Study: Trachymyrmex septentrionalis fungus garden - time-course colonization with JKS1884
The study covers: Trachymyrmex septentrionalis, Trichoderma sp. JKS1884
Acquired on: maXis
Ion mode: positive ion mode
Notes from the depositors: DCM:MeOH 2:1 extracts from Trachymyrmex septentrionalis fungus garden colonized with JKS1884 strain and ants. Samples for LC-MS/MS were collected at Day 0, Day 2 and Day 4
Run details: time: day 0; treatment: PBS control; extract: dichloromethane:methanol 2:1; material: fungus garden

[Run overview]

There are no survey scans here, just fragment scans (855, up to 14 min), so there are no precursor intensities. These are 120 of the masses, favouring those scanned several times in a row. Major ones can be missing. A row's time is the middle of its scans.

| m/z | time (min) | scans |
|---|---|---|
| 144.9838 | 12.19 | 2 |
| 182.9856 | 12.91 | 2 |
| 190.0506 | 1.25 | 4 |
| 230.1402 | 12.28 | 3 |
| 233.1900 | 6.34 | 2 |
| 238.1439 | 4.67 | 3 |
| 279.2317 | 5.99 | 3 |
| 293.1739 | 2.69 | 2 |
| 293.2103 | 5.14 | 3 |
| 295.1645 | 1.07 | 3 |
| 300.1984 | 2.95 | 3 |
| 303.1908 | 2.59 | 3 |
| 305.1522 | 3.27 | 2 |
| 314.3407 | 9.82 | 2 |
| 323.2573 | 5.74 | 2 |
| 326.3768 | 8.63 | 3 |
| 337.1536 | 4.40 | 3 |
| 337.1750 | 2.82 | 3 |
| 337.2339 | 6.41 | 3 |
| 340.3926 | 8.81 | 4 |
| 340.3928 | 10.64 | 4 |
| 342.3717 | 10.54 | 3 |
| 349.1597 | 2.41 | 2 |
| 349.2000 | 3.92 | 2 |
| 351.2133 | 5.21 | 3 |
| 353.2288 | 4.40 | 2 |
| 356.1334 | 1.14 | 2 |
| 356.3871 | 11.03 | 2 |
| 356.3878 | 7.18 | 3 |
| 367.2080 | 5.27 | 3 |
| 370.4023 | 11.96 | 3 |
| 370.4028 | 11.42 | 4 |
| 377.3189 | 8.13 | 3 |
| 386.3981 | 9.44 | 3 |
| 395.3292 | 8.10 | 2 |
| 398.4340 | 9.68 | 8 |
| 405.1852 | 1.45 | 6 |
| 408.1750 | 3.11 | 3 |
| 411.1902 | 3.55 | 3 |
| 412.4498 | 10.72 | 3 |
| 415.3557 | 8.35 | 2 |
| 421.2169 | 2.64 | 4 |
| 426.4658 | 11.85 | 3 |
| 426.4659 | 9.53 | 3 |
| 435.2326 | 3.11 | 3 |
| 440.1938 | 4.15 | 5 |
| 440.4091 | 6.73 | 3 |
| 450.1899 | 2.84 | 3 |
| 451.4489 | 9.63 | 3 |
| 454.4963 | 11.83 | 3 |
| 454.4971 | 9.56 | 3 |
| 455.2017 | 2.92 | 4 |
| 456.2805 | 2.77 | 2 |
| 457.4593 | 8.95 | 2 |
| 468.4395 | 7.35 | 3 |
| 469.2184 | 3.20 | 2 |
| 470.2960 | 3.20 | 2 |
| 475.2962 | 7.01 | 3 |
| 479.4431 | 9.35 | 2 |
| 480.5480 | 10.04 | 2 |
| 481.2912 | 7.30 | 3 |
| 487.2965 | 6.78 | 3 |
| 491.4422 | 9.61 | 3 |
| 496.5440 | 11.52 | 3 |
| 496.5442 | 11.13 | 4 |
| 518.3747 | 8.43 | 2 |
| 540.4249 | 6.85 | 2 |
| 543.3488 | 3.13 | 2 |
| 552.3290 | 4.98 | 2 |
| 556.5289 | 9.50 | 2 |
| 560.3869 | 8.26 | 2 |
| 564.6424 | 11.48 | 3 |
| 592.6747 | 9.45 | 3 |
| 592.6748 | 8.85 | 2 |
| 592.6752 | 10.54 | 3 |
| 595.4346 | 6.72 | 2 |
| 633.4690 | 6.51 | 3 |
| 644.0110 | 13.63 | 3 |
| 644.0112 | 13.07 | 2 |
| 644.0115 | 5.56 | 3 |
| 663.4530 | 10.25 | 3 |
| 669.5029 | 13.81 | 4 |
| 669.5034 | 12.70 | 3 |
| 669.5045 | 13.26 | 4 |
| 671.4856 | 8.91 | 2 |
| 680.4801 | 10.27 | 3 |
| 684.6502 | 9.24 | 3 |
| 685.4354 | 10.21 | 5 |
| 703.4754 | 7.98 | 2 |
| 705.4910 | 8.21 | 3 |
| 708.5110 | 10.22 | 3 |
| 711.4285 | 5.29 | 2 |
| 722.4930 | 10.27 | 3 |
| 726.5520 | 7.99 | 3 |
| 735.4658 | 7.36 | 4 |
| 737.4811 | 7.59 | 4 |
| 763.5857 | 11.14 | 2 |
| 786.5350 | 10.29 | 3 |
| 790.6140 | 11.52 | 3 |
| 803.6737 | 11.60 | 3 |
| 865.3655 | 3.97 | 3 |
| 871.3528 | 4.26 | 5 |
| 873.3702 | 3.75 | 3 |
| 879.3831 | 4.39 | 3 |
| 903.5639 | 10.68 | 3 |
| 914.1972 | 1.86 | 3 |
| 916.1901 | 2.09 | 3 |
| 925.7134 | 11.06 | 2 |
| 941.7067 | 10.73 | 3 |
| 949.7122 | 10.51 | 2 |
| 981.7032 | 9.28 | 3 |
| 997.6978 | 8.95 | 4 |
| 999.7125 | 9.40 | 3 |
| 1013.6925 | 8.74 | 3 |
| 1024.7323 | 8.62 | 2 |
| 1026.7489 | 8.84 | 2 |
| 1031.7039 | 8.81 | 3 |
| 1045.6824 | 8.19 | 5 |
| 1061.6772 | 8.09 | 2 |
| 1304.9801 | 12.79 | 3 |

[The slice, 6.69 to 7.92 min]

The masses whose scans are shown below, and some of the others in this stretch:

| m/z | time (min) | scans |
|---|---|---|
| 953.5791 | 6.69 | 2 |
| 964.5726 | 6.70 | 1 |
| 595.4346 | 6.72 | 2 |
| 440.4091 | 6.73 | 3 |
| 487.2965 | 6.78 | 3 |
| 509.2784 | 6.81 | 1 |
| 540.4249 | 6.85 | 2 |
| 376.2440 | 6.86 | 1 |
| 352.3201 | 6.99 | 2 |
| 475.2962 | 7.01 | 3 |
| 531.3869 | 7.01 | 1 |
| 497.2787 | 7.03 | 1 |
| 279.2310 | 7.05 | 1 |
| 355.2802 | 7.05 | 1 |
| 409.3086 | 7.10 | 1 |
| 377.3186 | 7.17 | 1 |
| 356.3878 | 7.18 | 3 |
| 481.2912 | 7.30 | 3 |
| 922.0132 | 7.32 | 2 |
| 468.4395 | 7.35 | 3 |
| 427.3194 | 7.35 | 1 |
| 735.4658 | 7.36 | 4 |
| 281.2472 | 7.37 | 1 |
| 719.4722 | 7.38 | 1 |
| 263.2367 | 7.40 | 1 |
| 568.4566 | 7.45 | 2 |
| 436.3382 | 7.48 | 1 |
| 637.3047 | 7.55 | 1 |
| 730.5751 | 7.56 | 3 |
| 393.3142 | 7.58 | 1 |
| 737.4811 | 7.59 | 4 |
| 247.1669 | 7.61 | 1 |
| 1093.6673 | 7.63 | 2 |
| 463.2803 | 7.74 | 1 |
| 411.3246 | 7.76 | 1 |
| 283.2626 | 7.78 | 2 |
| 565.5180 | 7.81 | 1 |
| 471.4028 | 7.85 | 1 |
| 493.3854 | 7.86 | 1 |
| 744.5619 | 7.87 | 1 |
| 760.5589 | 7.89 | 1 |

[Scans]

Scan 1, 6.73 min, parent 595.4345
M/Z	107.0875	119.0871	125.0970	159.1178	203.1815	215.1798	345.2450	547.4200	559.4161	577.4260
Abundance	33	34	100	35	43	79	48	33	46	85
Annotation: Neutral losses: H2O to 577.4260, 2 H2O to 559.4161. Tentative composition C38H59O5+. (p = 0.58)

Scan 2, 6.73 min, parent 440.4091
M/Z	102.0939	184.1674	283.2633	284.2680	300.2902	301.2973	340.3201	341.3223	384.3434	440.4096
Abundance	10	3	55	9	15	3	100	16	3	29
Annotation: Ion formula C27H54NO3+; adduct and structure open. This scan alone may not settle the call.

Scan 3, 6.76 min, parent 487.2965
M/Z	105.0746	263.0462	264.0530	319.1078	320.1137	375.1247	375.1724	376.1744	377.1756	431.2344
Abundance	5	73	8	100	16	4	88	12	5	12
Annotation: Ion formula C29H44O4P+; adduct and structure open. This scan alone may not settle the call.

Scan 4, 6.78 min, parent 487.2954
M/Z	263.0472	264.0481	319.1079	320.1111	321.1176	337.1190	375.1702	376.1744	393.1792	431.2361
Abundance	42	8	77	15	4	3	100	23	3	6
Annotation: Tentative composition C29H44O4P+. This scan alone may not settle the call.

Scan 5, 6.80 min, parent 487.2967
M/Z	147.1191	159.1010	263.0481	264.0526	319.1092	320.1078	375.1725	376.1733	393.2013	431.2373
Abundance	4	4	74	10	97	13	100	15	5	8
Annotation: [M+H]+ of C29H43O4P; best candidate, uncertain: CC(C)(C)c1cc2c(c(C(C)(C)C)c1)OP(=O)(O)Oc1c(cc(C(C)(C)C)cc1C(C)(C)C)C2. (p = 0.51). Likely class: Organic phosphoric acids and derivatives.
Possible structures for C29H43O4P [M+H]+ (probability):
- CC(C)(C)c1cc2c(c(C(C)(C)C)c1)OP(=O)(O)Oc1c(cc(C(C)(C)C)cc1C(C)(C)C)C2 (51%)
- CC(C)(C)c1ccc2c(C(C)(C)C)c1Cc1c(C(C)(C)C)ccc(c1C(C)(C)C)OP(=O)(O)O2 (4%)
- COP1(=O)Oc2c(cc(C(C)(C)C)cc2C(C)(C)C)-c2cc(C(C)(C)C)cc(C(C)(C)C)c2O1 (4%)
- CC(C)(C)c1cc2c(c(C(C)(C)C)c1)Cc1c(cc(C(C)(C)C)cc1C(C)(C)C)OP(=O)(O)O2 (4%)
- not listed (37%)

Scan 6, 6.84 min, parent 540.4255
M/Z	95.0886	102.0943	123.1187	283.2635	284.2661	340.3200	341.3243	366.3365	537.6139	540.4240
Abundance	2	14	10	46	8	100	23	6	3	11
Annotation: Tentative composition C31H58NO6+. This scan alone may not settle the call.

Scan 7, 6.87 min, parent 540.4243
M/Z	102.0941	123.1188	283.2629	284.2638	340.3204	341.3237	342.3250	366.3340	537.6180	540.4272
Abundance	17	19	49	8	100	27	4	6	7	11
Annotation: Tentative composition C31H58NO6+. This scan alone may not settle the call.

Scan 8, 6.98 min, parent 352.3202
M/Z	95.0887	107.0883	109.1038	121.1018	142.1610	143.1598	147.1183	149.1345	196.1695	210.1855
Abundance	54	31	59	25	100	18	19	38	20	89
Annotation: Low-mass fragments fit 147.1183 C11H15+, 121.1018 C9H13+. No confident formula. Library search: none.

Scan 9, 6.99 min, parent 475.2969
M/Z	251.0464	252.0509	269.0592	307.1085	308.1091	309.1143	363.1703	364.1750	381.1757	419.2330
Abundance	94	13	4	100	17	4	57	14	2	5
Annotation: Tentative composition C28H44O4P+. The call may need more than this one scan.

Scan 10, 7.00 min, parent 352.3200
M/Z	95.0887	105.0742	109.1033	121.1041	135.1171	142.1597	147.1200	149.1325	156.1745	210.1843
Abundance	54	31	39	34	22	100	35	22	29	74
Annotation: Low-mass fragments fit 156.1745 C10H22N+, 142.1597 C9H20N+, 135.1171 C10H15+. No confident formula. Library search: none.

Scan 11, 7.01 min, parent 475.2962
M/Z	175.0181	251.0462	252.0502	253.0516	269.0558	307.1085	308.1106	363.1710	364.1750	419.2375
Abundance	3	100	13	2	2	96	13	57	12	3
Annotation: Tentative composition C28H44O4P+. The call may need more than this one scan.

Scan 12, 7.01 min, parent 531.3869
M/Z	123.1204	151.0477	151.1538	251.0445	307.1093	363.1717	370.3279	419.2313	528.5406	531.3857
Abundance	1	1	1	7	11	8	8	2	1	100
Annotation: Tentative composition C27H56NaO8+. This ion alone may not settle the call.

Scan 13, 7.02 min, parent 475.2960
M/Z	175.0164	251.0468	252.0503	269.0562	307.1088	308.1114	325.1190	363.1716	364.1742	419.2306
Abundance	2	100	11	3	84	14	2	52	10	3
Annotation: Ion C28H44O4P+, likely [M+H]+ of C28H43O4P; structure open. (p = 0.90) Likely class: Organic phosphoric acids and derivatives.

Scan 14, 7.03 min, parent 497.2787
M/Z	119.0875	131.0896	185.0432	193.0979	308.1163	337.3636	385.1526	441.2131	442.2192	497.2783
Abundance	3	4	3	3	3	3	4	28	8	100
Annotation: Appears at about the same time as scan 13, and the two masses fit one molecule, C28H43O4P, as [M+H]+ there and [M+Na]+ here. The ion is then C28H43NaO4P+.

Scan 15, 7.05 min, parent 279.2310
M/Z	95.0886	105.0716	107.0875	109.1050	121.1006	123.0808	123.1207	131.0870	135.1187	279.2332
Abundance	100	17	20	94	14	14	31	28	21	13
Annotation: No confident formula. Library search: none.

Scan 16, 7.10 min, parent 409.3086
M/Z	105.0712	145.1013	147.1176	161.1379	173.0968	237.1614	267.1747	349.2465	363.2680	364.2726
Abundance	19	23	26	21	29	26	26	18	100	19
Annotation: Neutral losses: C2H6O to 363.2680. Tentative composition C28H41O2+. (p = 0.73).
Possible structures (probability):
- CCOC1(Cc2ccccc2)CCC2(C)C(CCC3C4CCC(=O)C4(C)CCC32)C1 as [M+H]+ (14%)
- CC(C)C(C)C=CC(C)C1CCC2(O)C3=C(CCC12C)C1(C)CCC(O)CC12OC2C3O as [M+H-2H2O]+ (4%)
- not listed (82%)

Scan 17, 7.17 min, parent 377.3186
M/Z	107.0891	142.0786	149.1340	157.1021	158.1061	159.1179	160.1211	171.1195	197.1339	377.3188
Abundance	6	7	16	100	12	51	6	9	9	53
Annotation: Low-mass fragments fit 159.1179 C12H15+, 157.1021 C12H13+, 149.1340 C11H17+. Candidate ion formulas, none certain: C28H41+, score 0.69. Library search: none.

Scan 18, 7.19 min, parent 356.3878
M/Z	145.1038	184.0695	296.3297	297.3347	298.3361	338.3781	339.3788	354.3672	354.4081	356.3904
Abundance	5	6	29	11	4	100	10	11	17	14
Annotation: Neutral losses: H2O to 338.3781. Candidate ion formulas, none certain: C23H50NO+, score 0.72. If right, neutral C23H49NO, [M+H]+. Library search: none.

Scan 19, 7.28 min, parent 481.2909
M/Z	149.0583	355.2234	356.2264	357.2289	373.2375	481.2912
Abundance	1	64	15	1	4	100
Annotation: Tentative composition C28H42NaO5+. This scan alone may not settle the call.

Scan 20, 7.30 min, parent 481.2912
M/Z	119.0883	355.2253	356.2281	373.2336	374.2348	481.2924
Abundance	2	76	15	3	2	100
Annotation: Ion C28H42NaO5+, likely [M+Na]+ of C28H42O5; structure open. (p = 0.78). Likely class: Prenol lipids. This scan alone may not settle the call.
Possible structures for C28H42O5 [M+Na]+ (probability):
- Chaxine B, CC(C)C(C)C=CC(C)C1CCC2C(=CC(=O)OC3(C)CCC(O)CC3=O)C(=O)CCC21C (29%)
- CC(C)C(C)C=CC(C)C1CCC2C(=CC(=O)OC3CCC(C)(O)C(=O)C3)C(=O)CCC21C (4%)
- not listed (67%)

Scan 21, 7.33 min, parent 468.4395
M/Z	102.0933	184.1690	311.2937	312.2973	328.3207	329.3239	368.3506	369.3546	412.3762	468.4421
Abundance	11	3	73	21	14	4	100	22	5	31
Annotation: Tentative composition C29H58NO3+. The call may need more than this one scan.

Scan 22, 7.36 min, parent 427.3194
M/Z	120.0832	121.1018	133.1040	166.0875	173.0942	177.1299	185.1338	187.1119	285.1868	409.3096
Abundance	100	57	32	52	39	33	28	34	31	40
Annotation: Tentative composition C28H43O3+. Much of the strong signal is not assigned to this ion.

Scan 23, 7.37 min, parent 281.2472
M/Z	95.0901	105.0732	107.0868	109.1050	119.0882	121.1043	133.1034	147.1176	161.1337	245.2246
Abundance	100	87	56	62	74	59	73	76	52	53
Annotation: Ion formula C18H33O2+; adduct and structure open. This scan alone may not settle the call. Much of the strong signal is not assigned to this ion.

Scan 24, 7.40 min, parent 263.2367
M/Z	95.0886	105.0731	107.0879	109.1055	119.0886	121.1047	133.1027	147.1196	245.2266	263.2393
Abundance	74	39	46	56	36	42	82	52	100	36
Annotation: Tentative composition C18H31O+. This ion alone may not settle the call. Much of the strong signal is not assigned to this ion.

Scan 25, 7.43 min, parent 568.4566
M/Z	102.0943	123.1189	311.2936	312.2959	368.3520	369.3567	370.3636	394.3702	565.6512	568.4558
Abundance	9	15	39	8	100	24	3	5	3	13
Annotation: Ion C33H62NO6+, likely [M+H]+ of C33H61NO6; structure open. This scan alone may not settle the call. (p = 0.82).
Possible structures for C33H61NO6 [M+H]+ (probability):
- CCCCCCCCCCCCCCCCCC(=O)OCCN1C(C)(C)CC(OC(=O)CCC(=O)O)CC1(C)C (in silico) (18%)
- not listed (82%)

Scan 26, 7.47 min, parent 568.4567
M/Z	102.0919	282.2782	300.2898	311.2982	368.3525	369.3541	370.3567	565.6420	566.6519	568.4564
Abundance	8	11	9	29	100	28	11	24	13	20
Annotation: Tentative composition C33H62NO6+. (p = 0.56)

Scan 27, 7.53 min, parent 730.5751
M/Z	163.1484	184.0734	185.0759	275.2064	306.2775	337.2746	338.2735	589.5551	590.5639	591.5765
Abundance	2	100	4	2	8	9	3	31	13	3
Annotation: Ion formula C41H81NO7P+; adduct and structure open. (p = 0.99) Likely class: Glycerophospholipids.

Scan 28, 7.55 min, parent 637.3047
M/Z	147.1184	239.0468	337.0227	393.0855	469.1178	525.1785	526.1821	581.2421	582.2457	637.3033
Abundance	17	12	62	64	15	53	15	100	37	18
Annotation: Tentative composition C33H51O8P2+.

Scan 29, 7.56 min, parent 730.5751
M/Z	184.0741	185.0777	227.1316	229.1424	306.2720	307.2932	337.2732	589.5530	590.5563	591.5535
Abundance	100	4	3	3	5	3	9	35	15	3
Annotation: Ion formula C41H81NO7P+; adduct and structure open. (p = 0.99) Likely class: Glycerophospholipids.

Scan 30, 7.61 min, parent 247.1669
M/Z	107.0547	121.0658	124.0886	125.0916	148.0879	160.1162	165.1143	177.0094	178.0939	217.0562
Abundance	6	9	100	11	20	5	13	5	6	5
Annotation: Tentative composition C12H19N6+. The call may need more than this one scan. (p = 0.74)

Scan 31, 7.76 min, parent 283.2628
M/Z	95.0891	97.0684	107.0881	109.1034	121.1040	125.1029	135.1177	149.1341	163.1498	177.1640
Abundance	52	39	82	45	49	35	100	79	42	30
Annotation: Likely the lipid FA 18:1 (C18H34O2, [M+H]+). Much of the strong signal is not assigned to this ion.

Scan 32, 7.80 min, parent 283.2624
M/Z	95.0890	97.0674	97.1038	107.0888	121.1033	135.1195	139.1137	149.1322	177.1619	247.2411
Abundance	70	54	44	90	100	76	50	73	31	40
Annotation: Ion formula C18H35O2+; adduct and structure open. This scan alone may not settle the call. Much of the strong signal is not assigned to this ion.

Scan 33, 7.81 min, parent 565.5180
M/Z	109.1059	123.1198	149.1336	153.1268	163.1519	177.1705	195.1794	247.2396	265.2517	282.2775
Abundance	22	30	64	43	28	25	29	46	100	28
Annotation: Ion formula C36H69O4+; adduct and structure open.

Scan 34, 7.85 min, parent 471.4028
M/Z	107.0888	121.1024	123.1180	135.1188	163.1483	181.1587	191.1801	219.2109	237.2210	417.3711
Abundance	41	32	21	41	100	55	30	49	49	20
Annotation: [M+H]+ of C28H54O5; a weak lead is 14-(14-hydroxytetradecanoyloxy)tetradecanoic acid, O=C(O)CCCCCCCCCCCCCOC(=O)CCCCCCCCCCCCCO or something close to it. (p = 0.50)

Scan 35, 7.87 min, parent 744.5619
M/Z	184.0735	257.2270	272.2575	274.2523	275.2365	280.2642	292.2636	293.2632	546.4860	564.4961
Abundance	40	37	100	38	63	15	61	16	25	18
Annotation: No confident formula. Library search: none.

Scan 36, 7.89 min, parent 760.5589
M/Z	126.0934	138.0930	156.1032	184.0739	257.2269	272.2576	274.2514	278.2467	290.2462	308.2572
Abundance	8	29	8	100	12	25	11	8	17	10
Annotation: Low-mass fragments fit 156.1032 C8H14NO2+, 138.0930 C8H12NO+. No confident formula. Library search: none.

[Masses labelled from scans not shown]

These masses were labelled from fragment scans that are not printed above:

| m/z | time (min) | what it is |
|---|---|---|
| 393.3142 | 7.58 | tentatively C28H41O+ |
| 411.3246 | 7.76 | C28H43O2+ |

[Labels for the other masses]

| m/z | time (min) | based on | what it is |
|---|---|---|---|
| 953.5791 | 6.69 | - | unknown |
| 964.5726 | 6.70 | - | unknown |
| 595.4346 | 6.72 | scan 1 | tentatively C38H59O5+ |
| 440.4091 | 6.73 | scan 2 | probably C27H54NO3+ |
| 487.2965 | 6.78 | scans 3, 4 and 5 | tentatively CC(C)(C)c1cc2c(c(C(C)(C)C)c1)OP(=O)(O)Oc1c(cc(C(C)(C)C)cc1C(C)(C)C)C2, C29H43O4P [M+H]+, usually a lab contaminant |
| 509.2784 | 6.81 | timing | probably [M+Na]+ of the molecule that gives 487.2965 (C29H43O4P), usually a lab contaminant |
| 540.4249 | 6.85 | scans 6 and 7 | tentatively C31H58NO6+ |
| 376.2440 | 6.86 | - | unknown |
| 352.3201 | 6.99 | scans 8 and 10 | unknown |
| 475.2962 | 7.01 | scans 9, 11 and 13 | probably C28H43O4P [M+H]+ |
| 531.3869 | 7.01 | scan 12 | tentatively C27H56NaO8+ |
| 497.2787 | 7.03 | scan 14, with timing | probably [M+Na]+ of the molecule that gives 475.2962 (C28H43O4P) |
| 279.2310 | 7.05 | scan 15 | unknown |
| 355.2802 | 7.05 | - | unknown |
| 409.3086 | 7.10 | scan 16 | tentatively C28H41O2+ |
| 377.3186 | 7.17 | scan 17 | unknown |
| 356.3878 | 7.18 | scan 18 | unknown |
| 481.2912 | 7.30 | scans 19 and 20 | probably C28H42O5 [M+Na]+ |
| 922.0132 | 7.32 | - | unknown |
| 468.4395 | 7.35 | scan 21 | tentatively C29H58NO3+ |
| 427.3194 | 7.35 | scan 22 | tentatively C28H43O3+ (the spectrum may be mixed) |
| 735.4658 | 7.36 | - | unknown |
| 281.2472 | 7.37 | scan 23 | probably C18H33O2+ (the spectrum may be mixed) |
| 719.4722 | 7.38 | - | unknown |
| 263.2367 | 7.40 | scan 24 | tentatively C18H31O+ (the spectrum may be mixed) |
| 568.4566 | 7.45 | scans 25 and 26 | probably C33H61NO6 [M+H]+ |
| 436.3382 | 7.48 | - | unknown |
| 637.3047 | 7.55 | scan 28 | tentatively C33H51O8P2+ |
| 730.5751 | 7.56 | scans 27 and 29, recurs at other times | C41H81NO7P+ (perhaps background, or a peak's tail) |
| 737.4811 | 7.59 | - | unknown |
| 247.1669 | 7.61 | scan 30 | tentatively C12H19N6+ |
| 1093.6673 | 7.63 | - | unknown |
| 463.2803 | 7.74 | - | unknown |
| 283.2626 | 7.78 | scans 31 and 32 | likely FA 18:1, C18H34O2 [M+H]+ (the spectrum may be mixed) |
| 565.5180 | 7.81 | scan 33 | probably C36H69O4+ |
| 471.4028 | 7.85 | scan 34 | tentatively 14-(14-hydroxytetradecanoyloxy)tetradecanoic acid or an isomer, C28H54O5 [M+H]+ |
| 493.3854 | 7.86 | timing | probably [M+Na]+ of the molecule that gives 471.4028 (C28H54O5) |
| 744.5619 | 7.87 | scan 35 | unknown |
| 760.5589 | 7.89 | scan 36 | unknown |

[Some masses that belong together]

- At 6.78 min, 2 masses probably come from one molecule, tentatively CC(C)(C)c1cc2c(c(C(C)(C)C)c1)OP(=O)(O)Oc1c(cc(C(C)(C)C)cc1C(C)(C)C)C2 (C29H43O4P), usually a lab contaminant: 487.2965 [M+H]+ and 509.2784 [M+Na]+.
- At 7.01 min, 2 masses probably come from one molecule, C28H43O4P: 475.2962 [M+H]+ and 497.2787 [M+Na]+.
- At 7.85 min, 2 masses probably come from one molecule, tentatively 14-(14-hydroxytetradecanoyloxy)tetradecanoic acid or an isomer (C28H54O5): 471.4028 [M+H]+ and 493.3854 [M+Na]+.